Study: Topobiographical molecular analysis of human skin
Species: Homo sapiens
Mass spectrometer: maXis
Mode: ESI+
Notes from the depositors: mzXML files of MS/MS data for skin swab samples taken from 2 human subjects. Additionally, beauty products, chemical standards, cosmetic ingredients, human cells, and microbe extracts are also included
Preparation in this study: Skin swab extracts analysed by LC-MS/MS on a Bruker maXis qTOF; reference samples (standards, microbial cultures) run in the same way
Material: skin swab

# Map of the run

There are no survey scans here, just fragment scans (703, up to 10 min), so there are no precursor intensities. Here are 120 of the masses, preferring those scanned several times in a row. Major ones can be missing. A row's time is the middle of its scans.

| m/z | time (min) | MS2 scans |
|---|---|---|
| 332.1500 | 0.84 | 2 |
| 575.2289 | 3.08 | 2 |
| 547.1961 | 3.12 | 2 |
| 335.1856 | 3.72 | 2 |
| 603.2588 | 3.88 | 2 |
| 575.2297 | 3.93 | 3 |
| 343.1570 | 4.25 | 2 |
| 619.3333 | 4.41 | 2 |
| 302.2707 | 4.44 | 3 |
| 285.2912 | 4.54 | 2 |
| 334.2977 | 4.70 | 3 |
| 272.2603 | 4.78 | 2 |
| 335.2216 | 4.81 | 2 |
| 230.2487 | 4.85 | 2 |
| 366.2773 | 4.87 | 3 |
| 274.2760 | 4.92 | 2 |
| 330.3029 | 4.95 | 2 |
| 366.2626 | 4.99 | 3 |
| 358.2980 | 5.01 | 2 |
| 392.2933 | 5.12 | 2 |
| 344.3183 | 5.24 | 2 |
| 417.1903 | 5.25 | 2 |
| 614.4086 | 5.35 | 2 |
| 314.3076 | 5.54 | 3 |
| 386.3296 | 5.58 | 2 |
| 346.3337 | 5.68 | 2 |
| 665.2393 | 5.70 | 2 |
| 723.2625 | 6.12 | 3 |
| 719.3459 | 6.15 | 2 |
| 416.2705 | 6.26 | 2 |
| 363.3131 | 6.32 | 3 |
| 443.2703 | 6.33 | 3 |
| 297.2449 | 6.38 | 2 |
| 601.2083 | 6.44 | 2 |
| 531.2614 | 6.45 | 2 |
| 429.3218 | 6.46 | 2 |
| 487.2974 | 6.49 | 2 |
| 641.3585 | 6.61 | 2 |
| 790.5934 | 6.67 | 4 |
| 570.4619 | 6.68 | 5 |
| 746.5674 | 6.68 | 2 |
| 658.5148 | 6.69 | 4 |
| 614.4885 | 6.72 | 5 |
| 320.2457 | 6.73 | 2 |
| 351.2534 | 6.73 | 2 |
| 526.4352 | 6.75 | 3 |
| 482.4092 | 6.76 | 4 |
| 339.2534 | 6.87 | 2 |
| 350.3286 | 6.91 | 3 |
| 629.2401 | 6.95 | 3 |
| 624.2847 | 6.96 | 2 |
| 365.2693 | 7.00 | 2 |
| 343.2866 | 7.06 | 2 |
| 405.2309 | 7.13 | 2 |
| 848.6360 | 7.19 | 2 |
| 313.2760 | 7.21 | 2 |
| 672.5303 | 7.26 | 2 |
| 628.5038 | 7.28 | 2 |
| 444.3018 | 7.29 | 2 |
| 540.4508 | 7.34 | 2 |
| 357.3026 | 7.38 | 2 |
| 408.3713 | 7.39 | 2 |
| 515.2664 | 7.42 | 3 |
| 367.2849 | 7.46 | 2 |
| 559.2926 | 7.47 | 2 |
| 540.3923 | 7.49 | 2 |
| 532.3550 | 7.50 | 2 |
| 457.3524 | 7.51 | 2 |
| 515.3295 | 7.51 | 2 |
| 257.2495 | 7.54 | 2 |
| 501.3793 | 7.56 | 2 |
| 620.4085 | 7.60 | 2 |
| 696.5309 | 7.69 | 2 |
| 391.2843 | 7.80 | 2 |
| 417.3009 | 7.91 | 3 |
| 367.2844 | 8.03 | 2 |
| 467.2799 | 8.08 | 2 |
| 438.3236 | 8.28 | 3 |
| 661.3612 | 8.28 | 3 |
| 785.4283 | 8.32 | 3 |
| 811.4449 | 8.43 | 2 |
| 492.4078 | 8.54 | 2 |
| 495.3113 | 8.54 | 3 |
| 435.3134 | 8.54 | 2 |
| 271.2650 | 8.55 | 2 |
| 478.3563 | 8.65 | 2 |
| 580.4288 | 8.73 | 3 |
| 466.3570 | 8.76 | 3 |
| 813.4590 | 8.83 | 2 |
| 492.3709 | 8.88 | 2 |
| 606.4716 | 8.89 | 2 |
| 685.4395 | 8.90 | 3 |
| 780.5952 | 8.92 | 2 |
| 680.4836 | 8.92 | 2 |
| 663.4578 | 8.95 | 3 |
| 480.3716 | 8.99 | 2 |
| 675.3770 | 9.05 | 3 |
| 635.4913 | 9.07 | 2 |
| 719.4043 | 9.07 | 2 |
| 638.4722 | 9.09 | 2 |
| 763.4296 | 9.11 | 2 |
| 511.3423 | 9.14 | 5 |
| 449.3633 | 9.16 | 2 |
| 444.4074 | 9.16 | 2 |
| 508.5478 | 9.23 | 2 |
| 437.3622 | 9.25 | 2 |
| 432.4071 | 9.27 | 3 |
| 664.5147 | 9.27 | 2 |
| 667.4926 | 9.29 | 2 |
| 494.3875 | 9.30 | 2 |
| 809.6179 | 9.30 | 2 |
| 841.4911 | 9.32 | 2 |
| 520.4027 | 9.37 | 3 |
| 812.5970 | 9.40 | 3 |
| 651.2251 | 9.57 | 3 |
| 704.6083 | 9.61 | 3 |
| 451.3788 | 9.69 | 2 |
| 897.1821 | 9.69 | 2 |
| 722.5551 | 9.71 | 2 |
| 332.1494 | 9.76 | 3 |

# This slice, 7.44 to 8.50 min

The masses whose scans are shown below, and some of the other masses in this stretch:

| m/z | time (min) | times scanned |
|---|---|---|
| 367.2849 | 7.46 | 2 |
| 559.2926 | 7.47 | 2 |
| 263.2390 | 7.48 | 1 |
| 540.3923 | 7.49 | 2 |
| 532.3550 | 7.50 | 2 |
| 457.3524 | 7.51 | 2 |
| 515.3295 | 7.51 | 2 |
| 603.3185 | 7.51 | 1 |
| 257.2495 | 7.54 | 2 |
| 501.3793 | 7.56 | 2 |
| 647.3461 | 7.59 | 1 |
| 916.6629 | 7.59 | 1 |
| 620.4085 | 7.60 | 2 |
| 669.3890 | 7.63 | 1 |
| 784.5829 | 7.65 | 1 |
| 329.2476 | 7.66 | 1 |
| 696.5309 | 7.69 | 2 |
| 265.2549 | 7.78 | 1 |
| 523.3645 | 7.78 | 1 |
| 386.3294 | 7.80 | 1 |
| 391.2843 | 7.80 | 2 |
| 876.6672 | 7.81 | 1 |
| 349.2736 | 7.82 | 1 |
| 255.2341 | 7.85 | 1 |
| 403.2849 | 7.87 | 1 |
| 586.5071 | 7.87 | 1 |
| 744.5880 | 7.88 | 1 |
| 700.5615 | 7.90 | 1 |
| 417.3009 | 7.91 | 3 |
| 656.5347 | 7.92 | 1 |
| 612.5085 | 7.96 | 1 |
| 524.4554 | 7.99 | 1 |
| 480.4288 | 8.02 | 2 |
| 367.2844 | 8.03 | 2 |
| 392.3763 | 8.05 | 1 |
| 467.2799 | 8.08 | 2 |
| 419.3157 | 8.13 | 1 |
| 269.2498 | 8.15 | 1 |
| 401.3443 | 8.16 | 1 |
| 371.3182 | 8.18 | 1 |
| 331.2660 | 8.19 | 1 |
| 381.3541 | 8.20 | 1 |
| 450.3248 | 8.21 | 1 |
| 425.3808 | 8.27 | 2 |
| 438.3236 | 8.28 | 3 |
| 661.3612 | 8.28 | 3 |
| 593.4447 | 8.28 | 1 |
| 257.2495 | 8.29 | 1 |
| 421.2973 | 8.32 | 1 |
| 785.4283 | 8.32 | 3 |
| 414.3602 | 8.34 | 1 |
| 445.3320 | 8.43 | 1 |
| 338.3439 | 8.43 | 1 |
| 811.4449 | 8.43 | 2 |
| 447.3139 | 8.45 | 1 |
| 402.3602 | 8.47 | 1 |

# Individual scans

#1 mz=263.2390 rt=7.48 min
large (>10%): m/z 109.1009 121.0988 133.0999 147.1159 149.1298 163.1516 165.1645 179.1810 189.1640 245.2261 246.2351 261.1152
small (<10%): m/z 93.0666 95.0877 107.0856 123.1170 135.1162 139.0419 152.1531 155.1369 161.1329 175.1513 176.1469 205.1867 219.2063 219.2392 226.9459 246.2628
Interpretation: Fragment formulas: 245.2261 C18H29+, 165.1645 C12H21+, 149.1298 C11H17+, 133.0999 C10H13+, 121.0988 C9H13+, 109.1009 C8H13+. Composition C18H31O+; not identified further.

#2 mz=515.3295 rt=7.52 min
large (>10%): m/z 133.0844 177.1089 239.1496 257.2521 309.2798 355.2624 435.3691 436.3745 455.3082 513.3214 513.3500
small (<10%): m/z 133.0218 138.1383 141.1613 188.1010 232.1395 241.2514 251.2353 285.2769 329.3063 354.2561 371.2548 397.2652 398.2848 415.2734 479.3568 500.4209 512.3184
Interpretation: Precursor loses C2H4O2 to 455.3082. Ion formula probably C24H51O9S+. This scan alone may not settle the call.

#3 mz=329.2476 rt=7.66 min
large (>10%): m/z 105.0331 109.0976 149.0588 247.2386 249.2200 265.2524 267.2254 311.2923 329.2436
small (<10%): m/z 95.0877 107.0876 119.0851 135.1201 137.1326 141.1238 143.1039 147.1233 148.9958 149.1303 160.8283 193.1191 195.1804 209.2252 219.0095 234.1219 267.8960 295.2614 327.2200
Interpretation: Assigned ions: 249.2200 C17H29O+, 247.2386 C18H31+, 149.0588 C9H9O2+. Ion formula probably C22H33O2+.

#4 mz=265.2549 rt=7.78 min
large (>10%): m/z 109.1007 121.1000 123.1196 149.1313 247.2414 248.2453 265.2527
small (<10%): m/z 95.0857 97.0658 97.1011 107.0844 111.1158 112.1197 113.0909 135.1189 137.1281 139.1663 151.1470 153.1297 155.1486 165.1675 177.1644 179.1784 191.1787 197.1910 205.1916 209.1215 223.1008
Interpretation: Fragment formulas: 247.2414 C18H31+, 149.1313 C11H17+, 121.1000 C9H13+, 109.1007 C8H13+. Composition C18H33O+; not identified further.

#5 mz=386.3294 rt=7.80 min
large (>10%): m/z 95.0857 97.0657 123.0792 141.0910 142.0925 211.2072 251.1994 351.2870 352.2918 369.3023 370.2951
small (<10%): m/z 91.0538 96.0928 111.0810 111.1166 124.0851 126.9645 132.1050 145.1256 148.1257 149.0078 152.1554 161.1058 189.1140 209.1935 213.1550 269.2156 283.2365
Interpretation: Precursor loses NH3 to 369.3023. C22H44NO4+; most likely C22H40O4 as [M+NH4]+. No structure assigned. This scan alone may not settle the call.

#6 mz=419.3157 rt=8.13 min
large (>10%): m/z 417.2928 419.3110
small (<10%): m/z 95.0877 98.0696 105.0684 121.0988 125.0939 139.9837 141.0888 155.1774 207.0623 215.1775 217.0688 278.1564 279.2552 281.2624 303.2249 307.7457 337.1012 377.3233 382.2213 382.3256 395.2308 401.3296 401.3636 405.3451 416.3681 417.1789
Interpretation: Ion formula probably C24H44NaO4+. This ion alone may not settle the call.

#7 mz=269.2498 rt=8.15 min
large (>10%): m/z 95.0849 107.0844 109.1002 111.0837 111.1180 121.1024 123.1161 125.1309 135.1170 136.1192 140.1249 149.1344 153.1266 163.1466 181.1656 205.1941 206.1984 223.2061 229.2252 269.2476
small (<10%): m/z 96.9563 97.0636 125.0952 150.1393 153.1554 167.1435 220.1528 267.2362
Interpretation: Precursor loses C2H6O to 223.2061. Peaks explained: 223.2061 C15H27O+, 205.1941 C15H25+, 135.1170 C10H15+, 125.1309 C9H17+, 111.1180 C8H15+, 107.0844 C8H11+. Ion formula probably C17H33O2+.

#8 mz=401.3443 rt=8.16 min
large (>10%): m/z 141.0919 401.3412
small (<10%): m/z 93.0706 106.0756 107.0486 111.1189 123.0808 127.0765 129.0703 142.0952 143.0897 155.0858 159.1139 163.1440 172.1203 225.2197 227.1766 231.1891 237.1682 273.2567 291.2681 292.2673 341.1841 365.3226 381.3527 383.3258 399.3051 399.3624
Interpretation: Precursor loses 2 H2O to 365.3226. Assigned product ions: 383.3258 C27H43O+, 365.3226 C27H41+, 225.2197 C15H29O+, 141.0919 C8H13O2+. Ion formula probably C27H45O2+.

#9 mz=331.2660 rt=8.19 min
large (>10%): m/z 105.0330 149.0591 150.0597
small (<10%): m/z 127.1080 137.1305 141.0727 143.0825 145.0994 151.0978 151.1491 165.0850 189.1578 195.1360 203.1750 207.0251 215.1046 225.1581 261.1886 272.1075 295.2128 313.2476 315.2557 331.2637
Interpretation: Ion formula probably C22H35O2+. This scan alone may not settle the call.

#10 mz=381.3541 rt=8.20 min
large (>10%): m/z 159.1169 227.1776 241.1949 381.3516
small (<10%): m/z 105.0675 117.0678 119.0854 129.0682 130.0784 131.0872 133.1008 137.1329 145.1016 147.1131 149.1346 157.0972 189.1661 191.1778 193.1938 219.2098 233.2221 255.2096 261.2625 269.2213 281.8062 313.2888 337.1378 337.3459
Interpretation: Precursor loses C5H8 to 313.2888. Ion formula probably C28H45+. This scan alone may not settle the call.

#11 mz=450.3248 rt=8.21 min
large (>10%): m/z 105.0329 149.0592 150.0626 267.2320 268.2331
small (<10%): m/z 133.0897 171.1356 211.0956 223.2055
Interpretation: Assigned ions: 267.2320 C17H31O2+, 149.0592 C9H9O2+. C26H44NO5+; most likely C26H40O5 as [M+NH4]+. No structure assigned.

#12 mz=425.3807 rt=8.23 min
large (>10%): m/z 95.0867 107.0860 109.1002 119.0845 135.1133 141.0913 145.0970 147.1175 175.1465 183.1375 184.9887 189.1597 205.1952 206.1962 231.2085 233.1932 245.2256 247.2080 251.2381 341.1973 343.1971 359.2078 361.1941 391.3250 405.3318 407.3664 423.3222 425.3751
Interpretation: Precursor loses H2O to 407.3664. Ion formula probably C30H49O+. This scan alone may not settle the call.

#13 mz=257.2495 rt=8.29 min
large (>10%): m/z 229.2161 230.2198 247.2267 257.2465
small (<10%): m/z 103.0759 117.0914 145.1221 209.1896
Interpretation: Precursor loses C2H4 to 229.2161. Tentatively Ethyl myristate, CCCCCCCCCCCCCC(=O)OCC or a related isomer (C16H32O2, [M+H]+). This scan alone may not settle the call.

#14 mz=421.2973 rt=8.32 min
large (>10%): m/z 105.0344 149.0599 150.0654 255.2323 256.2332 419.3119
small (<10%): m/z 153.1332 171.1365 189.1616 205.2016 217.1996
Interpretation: Ion formula probably C25H41O5+. This ion alone may not settle the call.

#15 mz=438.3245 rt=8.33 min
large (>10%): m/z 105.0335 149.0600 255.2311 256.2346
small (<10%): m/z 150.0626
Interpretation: Assigned ions: 255.2311 C16H31O2+, 149.0600 C9H9O2+, 105.0335 C7H5O+. C25H44NO5+; most likely C25H40O5 as [M+NH4]+. No structure assigned.
Candidates for C25H40O5 [M+NH4]+, with the chance of each:
- CCCCCCCCCCCCCC(=O)OCCOCCOC(=O)c1ccccc1 (in silico): 0.21
- something else: 0.79

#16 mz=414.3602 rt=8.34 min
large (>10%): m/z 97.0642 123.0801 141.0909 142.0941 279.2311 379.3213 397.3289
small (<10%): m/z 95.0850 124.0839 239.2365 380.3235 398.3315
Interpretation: Peaks explained: 379.3213 C24H43O3+, 141.0909 C8H13O2+, 123.0801 C8H11O+. C24H48NO4+; most likely C24H44O4 as [M+NH4]+. No structure assigned.

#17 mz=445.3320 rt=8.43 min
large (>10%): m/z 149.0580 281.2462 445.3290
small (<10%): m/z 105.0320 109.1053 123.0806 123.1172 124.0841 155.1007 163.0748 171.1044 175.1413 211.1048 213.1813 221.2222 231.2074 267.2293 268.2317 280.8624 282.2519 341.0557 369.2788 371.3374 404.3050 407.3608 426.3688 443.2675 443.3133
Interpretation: Ion formula probably C26H46NaO4+. This ion alone may not settle the call.

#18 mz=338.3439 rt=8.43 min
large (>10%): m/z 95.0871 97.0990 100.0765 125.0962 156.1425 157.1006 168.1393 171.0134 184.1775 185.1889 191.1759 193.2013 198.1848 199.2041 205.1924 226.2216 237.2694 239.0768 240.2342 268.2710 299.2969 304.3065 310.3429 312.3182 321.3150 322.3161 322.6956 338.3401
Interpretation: Precursor loses NH3 to 321.3150. Composition C22H44NO+; not identified further. This scan alone may not settle the call.

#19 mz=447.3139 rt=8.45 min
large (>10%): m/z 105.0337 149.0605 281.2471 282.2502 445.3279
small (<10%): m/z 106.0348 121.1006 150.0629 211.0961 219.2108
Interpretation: Fragments: 281.2471 C18H33O2+, 219.2108 C16H27+, 211.0961 C11H15O4+, 149.0605 C9H9O2+, 121.1006 C9H13+, 105.0337 C7H5O+. C27H43O5+; most likely C27H42O5 as [M+H]+. No structure assigned.
Candidates for C27H42O5 [M+H]+, with the chance of each:
- CCCCCCC=CCCCCCCCC(=O)OCCOCCOC(=O)c1ccccc1 (in silico): 0.12
- something else: 0.88

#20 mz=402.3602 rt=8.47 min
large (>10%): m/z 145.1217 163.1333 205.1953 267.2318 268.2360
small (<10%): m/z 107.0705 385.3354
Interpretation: Assigned ions: 205.1953 C15H25+, 163.1333 C8H19O3+, 145.1217 C8H17O2+, 107.0705 C4H11O3+. C23H48NO4+; most likely C23H44O4 as [M+NH4]+. No structure assigned. Some main peaks are unassigned, so the spectrum may be mixed.

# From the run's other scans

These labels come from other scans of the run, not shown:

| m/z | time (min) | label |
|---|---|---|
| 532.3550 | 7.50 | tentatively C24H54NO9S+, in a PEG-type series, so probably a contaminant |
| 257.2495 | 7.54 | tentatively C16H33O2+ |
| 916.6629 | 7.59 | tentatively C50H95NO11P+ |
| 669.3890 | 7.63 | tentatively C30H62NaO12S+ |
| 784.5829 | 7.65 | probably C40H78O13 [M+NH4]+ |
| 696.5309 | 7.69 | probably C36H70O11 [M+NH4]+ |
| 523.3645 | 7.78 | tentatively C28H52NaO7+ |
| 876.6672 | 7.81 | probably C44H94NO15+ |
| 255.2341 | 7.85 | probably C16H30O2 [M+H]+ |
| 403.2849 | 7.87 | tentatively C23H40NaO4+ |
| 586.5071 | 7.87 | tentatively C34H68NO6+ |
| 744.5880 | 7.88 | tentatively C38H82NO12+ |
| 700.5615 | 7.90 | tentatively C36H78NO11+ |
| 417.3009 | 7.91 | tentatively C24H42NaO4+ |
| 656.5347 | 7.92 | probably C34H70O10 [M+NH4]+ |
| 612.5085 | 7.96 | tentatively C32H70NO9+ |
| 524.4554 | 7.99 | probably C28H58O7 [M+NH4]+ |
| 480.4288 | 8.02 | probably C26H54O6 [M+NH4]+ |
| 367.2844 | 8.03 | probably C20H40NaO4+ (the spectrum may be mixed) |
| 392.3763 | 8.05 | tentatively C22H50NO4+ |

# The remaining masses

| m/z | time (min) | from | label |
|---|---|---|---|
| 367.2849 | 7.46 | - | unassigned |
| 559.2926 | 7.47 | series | probably a PEG-type polymer or detergent, one of a series with steps of C2H4O |
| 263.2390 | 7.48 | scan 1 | C18H31O+ |
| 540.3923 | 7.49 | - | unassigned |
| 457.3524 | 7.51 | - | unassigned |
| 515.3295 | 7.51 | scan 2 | tentatively C24H51O9S+ |
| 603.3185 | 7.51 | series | probably a PEG-type polymer or detergent, one of a series with steps of C2H4O |
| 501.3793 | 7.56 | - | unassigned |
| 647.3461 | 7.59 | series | probably a PEG-type polymer or detergent, one of a series with steps of C2H4O |
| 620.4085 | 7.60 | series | probably a PEG-type polymer or detergent, one of a series with steps of C2H4O |
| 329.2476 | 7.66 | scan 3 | tentatively C22H33O2+ |
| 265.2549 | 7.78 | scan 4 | C18H33O+ |
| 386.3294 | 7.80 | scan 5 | probably C22H40O4 [M+NH4]+ |
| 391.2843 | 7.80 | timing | probably [M+Na]+ of the molecule that gives 386.3294 (C22H40O4) |
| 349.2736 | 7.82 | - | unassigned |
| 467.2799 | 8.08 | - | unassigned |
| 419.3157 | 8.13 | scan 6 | tentatively C24H44NaO4+ |
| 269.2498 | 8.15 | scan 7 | tentatively C17H33O2+ |
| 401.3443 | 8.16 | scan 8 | tentatively C27H45O2+ |
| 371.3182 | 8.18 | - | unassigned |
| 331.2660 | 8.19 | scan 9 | tentatively C22H35O2+ |
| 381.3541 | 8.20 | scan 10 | tentatively C28H45+ |
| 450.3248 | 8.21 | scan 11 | probably C26H40O5 [M+NH4]+ |
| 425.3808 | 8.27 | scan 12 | tentatively C30H49O+ |
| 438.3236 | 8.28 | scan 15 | probably C25H40O5 [M+NH4]+ |
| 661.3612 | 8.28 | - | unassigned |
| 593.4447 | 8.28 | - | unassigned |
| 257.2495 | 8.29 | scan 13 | tentatively Ethyl myristate or an isomer, C16H32O2 [M+H]+ |
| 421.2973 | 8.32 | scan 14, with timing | probably [M+H]+ of the molecule that gives 438.3236 (C25H40O5) |
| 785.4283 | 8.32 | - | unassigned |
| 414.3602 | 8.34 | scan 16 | probably C24H44O4 [M+NH4]+ |
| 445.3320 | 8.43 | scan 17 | tentatively C26H46NaO4+ |
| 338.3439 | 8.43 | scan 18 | probably C22H44NO+ |
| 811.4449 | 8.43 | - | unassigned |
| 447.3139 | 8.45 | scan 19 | probably C27H42O5 [M+H]+ |
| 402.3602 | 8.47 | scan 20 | probably C23H44O4 [M+NH4]+ (the spectrum may be mixed) |

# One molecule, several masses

- At 7.80 min, 2 masses probably come from one molecule, C22H40O4: 386.3294 [M+NH4]+ and 391.2843 [M+Na]+.
- At 8.28 min, 2 masses probably come from one molecule, C25H40O5: 438.3236 [M+NH4]+ and 421.2973 [M+H]+.